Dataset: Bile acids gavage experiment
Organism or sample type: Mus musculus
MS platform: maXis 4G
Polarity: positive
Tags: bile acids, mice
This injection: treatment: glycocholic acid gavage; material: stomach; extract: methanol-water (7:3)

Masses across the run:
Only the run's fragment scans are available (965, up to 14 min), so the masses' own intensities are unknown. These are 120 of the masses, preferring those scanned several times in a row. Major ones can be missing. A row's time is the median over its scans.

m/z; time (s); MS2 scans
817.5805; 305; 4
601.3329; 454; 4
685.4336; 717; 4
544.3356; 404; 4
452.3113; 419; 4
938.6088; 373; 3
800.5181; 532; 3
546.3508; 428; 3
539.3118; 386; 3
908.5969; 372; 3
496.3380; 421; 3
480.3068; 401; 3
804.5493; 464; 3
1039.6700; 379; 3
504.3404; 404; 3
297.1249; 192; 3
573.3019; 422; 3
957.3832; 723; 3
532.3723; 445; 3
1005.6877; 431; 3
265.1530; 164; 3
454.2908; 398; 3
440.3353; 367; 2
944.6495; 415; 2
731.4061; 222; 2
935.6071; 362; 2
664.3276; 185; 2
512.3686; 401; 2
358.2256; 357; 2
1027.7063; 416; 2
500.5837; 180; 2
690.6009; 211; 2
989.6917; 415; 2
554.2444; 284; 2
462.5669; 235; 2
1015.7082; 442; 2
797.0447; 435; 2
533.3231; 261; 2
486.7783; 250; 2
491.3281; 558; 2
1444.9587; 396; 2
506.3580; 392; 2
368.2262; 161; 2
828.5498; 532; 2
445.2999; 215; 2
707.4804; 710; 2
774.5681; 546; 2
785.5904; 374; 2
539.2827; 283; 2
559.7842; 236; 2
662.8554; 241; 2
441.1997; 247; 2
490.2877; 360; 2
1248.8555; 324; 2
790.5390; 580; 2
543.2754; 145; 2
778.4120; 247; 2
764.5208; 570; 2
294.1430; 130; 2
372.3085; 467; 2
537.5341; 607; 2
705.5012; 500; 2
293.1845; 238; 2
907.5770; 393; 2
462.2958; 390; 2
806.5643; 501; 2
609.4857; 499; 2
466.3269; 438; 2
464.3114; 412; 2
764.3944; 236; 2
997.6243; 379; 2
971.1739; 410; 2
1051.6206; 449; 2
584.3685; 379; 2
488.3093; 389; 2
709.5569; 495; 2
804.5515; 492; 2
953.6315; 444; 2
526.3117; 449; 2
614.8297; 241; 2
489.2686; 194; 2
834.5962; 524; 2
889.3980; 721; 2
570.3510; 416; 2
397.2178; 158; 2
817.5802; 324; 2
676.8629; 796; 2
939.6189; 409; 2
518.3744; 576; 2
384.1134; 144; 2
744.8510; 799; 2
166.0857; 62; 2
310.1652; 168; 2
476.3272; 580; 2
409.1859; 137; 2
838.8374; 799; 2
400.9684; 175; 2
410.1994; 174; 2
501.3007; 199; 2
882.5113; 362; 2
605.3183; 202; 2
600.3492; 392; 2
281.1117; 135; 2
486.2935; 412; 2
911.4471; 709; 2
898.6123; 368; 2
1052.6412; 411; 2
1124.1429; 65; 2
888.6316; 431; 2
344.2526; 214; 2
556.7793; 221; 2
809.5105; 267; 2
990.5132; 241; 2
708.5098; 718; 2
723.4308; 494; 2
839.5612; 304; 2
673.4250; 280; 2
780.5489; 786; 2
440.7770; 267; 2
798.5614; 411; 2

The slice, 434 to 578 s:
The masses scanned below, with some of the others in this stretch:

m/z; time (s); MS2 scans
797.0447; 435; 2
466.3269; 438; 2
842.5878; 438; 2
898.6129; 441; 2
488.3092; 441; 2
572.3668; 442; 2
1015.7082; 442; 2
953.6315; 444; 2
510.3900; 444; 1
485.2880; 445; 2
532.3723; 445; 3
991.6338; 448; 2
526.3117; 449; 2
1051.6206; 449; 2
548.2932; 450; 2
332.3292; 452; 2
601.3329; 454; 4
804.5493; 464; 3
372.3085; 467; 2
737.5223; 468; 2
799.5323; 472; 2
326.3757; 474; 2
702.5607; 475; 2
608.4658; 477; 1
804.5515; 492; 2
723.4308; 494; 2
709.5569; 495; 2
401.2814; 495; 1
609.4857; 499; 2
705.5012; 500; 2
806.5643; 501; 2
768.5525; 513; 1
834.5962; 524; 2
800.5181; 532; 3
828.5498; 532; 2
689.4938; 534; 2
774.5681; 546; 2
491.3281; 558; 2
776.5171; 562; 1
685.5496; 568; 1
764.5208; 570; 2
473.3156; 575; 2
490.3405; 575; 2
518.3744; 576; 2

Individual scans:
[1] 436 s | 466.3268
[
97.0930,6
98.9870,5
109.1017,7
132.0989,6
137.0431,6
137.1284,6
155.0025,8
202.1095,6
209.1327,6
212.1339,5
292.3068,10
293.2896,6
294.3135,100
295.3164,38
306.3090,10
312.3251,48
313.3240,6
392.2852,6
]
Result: Composition C23H49NO6P+; not identified further. A better scan would help confirm this.

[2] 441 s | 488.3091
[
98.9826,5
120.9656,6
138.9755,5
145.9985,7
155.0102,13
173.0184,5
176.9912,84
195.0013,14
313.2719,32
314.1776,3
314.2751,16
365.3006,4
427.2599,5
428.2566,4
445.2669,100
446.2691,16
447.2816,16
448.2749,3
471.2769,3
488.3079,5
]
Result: Composition C23H48NNaO6P+; not identified further. A better scan would help confirm this.

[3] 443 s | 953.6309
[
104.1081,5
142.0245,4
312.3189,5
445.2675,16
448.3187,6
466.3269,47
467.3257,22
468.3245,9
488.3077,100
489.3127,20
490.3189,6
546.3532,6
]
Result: Best ion formula, uncertain: C46H96N2NaO12P2+. This ion alone may not settle the call.

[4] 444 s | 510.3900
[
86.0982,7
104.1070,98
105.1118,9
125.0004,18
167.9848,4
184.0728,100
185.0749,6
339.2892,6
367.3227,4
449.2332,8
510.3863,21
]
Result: C26H56NO6P, seen as [M+H]+: LPC O-18:0. Branching and the place of the chain on the backbone are not determined. Compound class: ether lysophosphatidylcholine.
Peaks: m/z 184.0728 C5H15NO4P+; m/z 125.0004 C2H6O4P+; m/z 104.1070 C5H14NO+

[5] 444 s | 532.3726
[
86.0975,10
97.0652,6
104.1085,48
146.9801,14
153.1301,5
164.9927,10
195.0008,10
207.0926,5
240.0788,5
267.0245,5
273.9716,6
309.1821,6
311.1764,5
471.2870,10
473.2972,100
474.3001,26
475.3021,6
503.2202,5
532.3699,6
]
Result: Comes out with scan 4, and the two masses fit one molecule, C26H56NO6P, as [M+H]+ there and [M+Na]+ here. The ion is then C26H56NNaO6P+.

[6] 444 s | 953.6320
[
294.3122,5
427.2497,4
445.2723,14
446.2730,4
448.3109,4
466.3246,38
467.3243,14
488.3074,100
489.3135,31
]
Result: Best ion formula, uncertain: C46H96N2NaO12P2+. This ion alone may not settle the call.

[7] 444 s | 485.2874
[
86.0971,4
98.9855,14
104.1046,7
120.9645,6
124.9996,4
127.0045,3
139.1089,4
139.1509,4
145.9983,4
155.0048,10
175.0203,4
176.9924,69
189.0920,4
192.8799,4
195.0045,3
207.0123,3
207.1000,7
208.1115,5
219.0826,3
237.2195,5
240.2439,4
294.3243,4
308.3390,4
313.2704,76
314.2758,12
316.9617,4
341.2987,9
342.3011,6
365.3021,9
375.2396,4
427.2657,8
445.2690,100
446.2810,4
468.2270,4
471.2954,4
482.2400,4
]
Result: Composition C22H46O9P+; not identified further. A better scan would help confirm this. Much of the strong signal is not assigned to this ion.

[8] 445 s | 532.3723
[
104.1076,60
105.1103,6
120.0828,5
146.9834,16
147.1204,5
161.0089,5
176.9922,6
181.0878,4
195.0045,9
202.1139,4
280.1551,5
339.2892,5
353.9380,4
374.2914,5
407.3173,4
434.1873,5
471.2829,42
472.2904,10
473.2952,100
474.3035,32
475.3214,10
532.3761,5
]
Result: Elutes with scan 4, and the two masses fit one molecule, C26H56NO6P, as [M+H]+ there and [M+Na]+ here. The ion is then C26H56NNaO6P+.

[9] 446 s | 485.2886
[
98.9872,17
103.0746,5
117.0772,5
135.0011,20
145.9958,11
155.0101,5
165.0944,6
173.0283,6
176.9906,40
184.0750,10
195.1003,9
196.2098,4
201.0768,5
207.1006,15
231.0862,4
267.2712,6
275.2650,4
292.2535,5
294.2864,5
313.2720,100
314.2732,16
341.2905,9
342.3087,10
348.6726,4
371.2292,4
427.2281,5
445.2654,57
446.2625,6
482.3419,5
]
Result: Composition C22H46O9P+; not identified further. A better scan would help confirm this. Much of the strong signal is not assigned to this ion.

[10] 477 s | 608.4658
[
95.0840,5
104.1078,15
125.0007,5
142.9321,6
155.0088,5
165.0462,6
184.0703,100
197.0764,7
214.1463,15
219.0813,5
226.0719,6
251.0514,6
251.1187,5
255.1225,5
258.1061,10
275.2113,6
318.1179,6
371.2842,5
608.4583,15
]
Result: Best ion formula, uncertain: C32H67NO7P+.

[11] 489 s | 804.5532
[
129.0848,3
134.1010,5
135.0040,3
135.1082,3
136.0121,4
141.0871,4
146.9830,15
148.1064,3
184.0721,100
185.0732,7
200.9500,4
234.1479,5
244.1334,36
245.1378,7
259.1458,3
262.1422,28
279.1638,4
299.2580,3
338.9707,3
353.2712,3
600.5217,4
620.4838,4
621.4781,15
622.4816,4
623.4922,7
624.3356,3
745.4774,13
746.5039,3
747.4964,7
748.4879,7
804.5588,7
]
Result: Probably PC 38:7, C46H78NO8P, as [M+H]+. (p = 0.84).
Peaks: m/z 804.5588 precursor; m/z 748.4879 C42H71NO8P+ loss of C4H8; m/z 747.4964 C43H72O8P+ loss of C3H7N; m/z 745.4774 C43H70O8P+ loss of C3H9N; m/z 244.1334 C15H18NO2+; m/z 234.1479 C14H20NO2+

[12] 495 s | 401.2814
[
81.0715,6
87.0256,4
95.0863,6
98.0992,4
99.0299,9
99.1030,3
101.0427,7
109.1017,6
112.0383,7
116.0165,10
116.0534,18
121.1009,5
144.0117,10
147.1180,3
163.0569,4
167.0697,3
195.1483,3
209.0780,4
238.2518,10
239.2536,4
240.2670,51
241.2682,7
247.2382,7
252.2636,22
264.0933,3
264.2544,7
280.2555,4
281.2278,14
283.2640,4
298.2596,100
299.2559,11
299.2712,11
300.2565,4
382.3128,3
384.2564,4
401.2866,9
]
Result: By mass alone: 121.1009 C9H13+, 109.1017 C8H13+, 95.0863 C7H11+.

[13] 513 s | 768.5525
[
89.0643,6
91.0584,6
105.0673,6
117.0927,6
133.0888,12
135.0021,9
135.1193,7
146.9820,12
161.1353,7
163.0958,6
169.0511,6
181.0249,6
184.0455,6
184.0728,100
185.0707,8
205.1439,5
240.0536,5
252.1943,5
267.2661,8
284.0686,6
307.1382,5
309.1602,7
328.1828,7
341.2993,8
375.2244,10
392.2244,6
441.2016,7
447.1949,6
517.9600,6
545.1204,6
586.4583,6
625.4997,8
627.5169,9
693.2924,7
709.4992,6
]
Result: Best ion formula, uncertain: C43H79NO8P+.
Peaks: m/z 586.4583 C33H65NO5P+; m/z 441.2016 C22H34O7P+; m/z 392.2244 C25H30NO3+; m/z 309.1602 C17H26O3P+; m/z 284.0686 C12H15NO5P+; m/z 205.1439 C10H21O4+; m/z 184.0728 C5H15NO4P+; m/z 163.0958 C7H15O4+

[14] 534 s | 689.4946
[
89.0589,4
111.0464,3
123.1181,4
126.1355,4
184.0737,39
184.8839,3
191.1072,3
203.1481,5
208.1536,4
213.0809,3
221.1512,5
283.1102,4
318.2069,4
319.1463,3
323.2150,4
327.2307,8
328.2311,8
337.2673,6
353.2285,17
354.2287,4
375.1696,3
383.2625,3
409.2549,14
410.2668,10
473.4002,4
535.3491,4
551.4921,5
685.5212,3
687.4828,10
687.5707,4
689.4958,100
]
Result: By mass alone: 123.1181 C9H15+, 89.0589 C4H9O2+.

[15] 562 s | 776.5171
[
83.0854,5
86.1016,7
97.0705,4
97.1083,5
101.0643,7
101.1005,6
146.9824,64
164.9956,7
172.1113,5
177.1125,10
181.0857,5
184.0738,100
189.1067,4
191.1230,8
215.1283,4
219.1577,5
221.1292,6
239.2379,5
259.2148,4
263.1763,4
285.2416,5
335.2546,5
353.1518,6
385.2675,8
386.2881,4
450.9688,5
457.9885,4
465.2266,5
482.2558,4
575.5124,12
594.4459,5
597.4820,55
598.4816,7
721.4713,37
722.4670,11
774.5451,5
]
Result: Tentatively the lipid PC 36:7 (C44H74NO8P, [M+H]+). (p = 0.56).
Peaks: m/z 722.4670 C44H67O6P+•; m/z 721.4713 C40H68NO8P+•; m/z 386.2881 C21H40NO5+; m/z 285.2416 C17H33O3+; m/z 263.1763 C13H28O3P+; m/z 239.2379 C16H31O+; m/z 221.1292 C10H22O3P+; m/z 215.1283 C11H19O4+; m/z 184.0738 C5H15NO4P+; m/z 181.0857 C10H13O3+; m/z 172.1113 C12H14N+; m/z 164.9956 C4H6O5P+; m/z 83.0854 C6H11+

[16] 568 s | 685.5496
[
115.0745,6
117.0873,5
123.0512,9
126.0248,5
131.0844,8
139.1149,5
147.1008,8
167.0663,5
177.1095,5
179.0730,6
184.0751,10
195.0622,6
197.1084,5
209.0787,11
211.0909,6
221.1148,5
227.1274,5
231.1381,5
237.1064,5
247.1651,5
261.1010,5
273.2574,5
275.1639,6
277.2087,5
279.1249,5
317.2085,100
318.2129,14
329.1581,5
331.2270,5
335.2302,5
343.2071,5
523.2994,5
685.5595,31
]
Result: Best ion formula, uncertain: C45H74NaO3+. A better scan would help confirm this. (p = 0.72).
Peaks: m/z 685.5595 precursor; m/z 317.2085 C18H30NaO3+; m/z 231.1381 C15H19O2+; m/z 221.1148 C11H18NaO3+; m/z 147.1008 C7H15O3+; m/z 115.0745 C6H11O2+

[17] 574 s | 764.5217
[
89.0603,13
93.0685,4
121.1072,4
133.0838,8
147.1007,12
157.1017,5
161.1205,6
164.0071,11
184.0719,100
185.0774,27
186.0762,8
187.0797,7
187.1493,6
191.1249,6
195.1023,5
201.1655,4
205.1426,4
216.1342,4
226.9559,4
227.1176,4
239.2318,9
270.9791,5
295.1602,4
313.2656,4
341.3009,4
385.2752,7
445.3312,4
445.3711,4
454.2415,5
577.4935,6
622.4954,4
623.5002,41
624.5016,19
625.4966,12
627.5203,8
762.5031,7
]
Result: Best ion formula, uncertain: C43H75NO8P+.

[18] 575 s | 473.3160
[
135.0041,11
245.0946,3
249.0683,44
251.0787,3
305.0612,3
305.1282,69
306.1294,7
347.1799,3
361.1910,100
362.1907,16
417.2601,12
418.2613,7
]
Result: Best ion formula, uncertain: C29H46O3P+. This ion alone may not settle the call. (p = 0.70).
Peaks: m/z 361.1910 C21H30O3P+; m/z 249.0683 C13H14O3P+

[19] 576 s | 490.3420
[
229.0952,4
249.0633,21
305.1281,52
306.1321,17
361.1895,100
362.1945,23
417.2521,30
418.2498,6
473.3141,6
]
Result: Best ion formula, uncertain: C29H49NO3P+. A better scan would help confirm this.

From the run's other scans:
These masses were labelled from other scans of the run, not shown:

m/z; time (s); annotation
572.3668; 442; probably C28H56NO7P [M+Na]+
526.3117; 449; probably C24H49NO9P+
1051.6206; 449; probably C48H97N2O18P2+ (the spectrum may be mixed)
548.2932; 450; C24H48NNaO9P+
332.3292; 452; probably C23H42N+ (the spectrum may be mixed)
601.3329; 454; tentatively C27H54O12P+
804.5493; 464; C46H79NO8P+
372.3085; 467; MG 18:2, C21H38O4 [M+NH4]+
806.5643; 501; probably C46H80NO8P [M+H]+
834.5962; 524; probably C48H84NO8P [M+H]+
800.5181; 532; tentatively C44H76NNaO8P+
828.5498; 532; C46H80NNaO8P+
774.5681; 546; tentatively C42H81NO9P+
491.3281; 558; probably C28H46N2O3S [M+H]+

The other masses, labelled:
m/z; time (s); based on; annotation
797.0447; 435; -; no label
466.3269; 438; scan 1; probably C23H49NO6P+
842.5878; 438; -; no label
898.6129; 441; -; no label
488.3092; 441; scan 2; probably C23H48NNaO6P+
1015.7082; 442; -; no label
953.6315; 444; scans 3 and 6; tentatively C46H96N2NaO12P2+
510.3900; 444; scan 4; putatively LPC O-18:0, C26H56NO6P [M+H]+
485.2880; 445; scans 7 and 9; probably C22H46O9P+ (the spectrum may be mixed)
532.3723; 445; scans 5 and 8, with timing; probably [M+Na]+ of the molecule that gives 510.3900 (putatively LPC O-18:0)
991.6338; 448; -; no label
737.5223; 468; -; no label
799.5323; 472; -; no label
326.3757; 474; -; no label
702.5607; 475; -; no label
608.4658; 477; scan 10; tentatively C32H67NO7P+
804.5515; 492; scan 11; likely PC 38:7, C46H78NO8P [M+H]+
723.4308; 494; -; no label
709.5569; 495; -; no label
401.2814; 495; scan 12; no label
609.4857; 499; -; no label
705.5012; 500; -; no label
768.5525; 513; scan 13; tentatively C43H79NO8P+
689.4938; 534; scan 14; no label
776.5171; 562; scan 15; tentatively PC 36:7, C44H74NO8P [M+H]+
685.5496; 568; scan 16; tentatively C45H74NaO3+
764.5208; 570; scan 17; tentatively C43H75NO8P+
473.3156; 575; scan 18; tentatively C29H46O3P+
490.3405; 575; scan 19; tentatively C29H49NO3P+
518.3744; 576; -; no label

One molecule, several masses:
- At 444 s, 2 masses probably come from one molecule, putatively LPC O-18:0 (C26H56NO6P): 510.3900 [M+H]+ and 532.3723 [M+Na]+.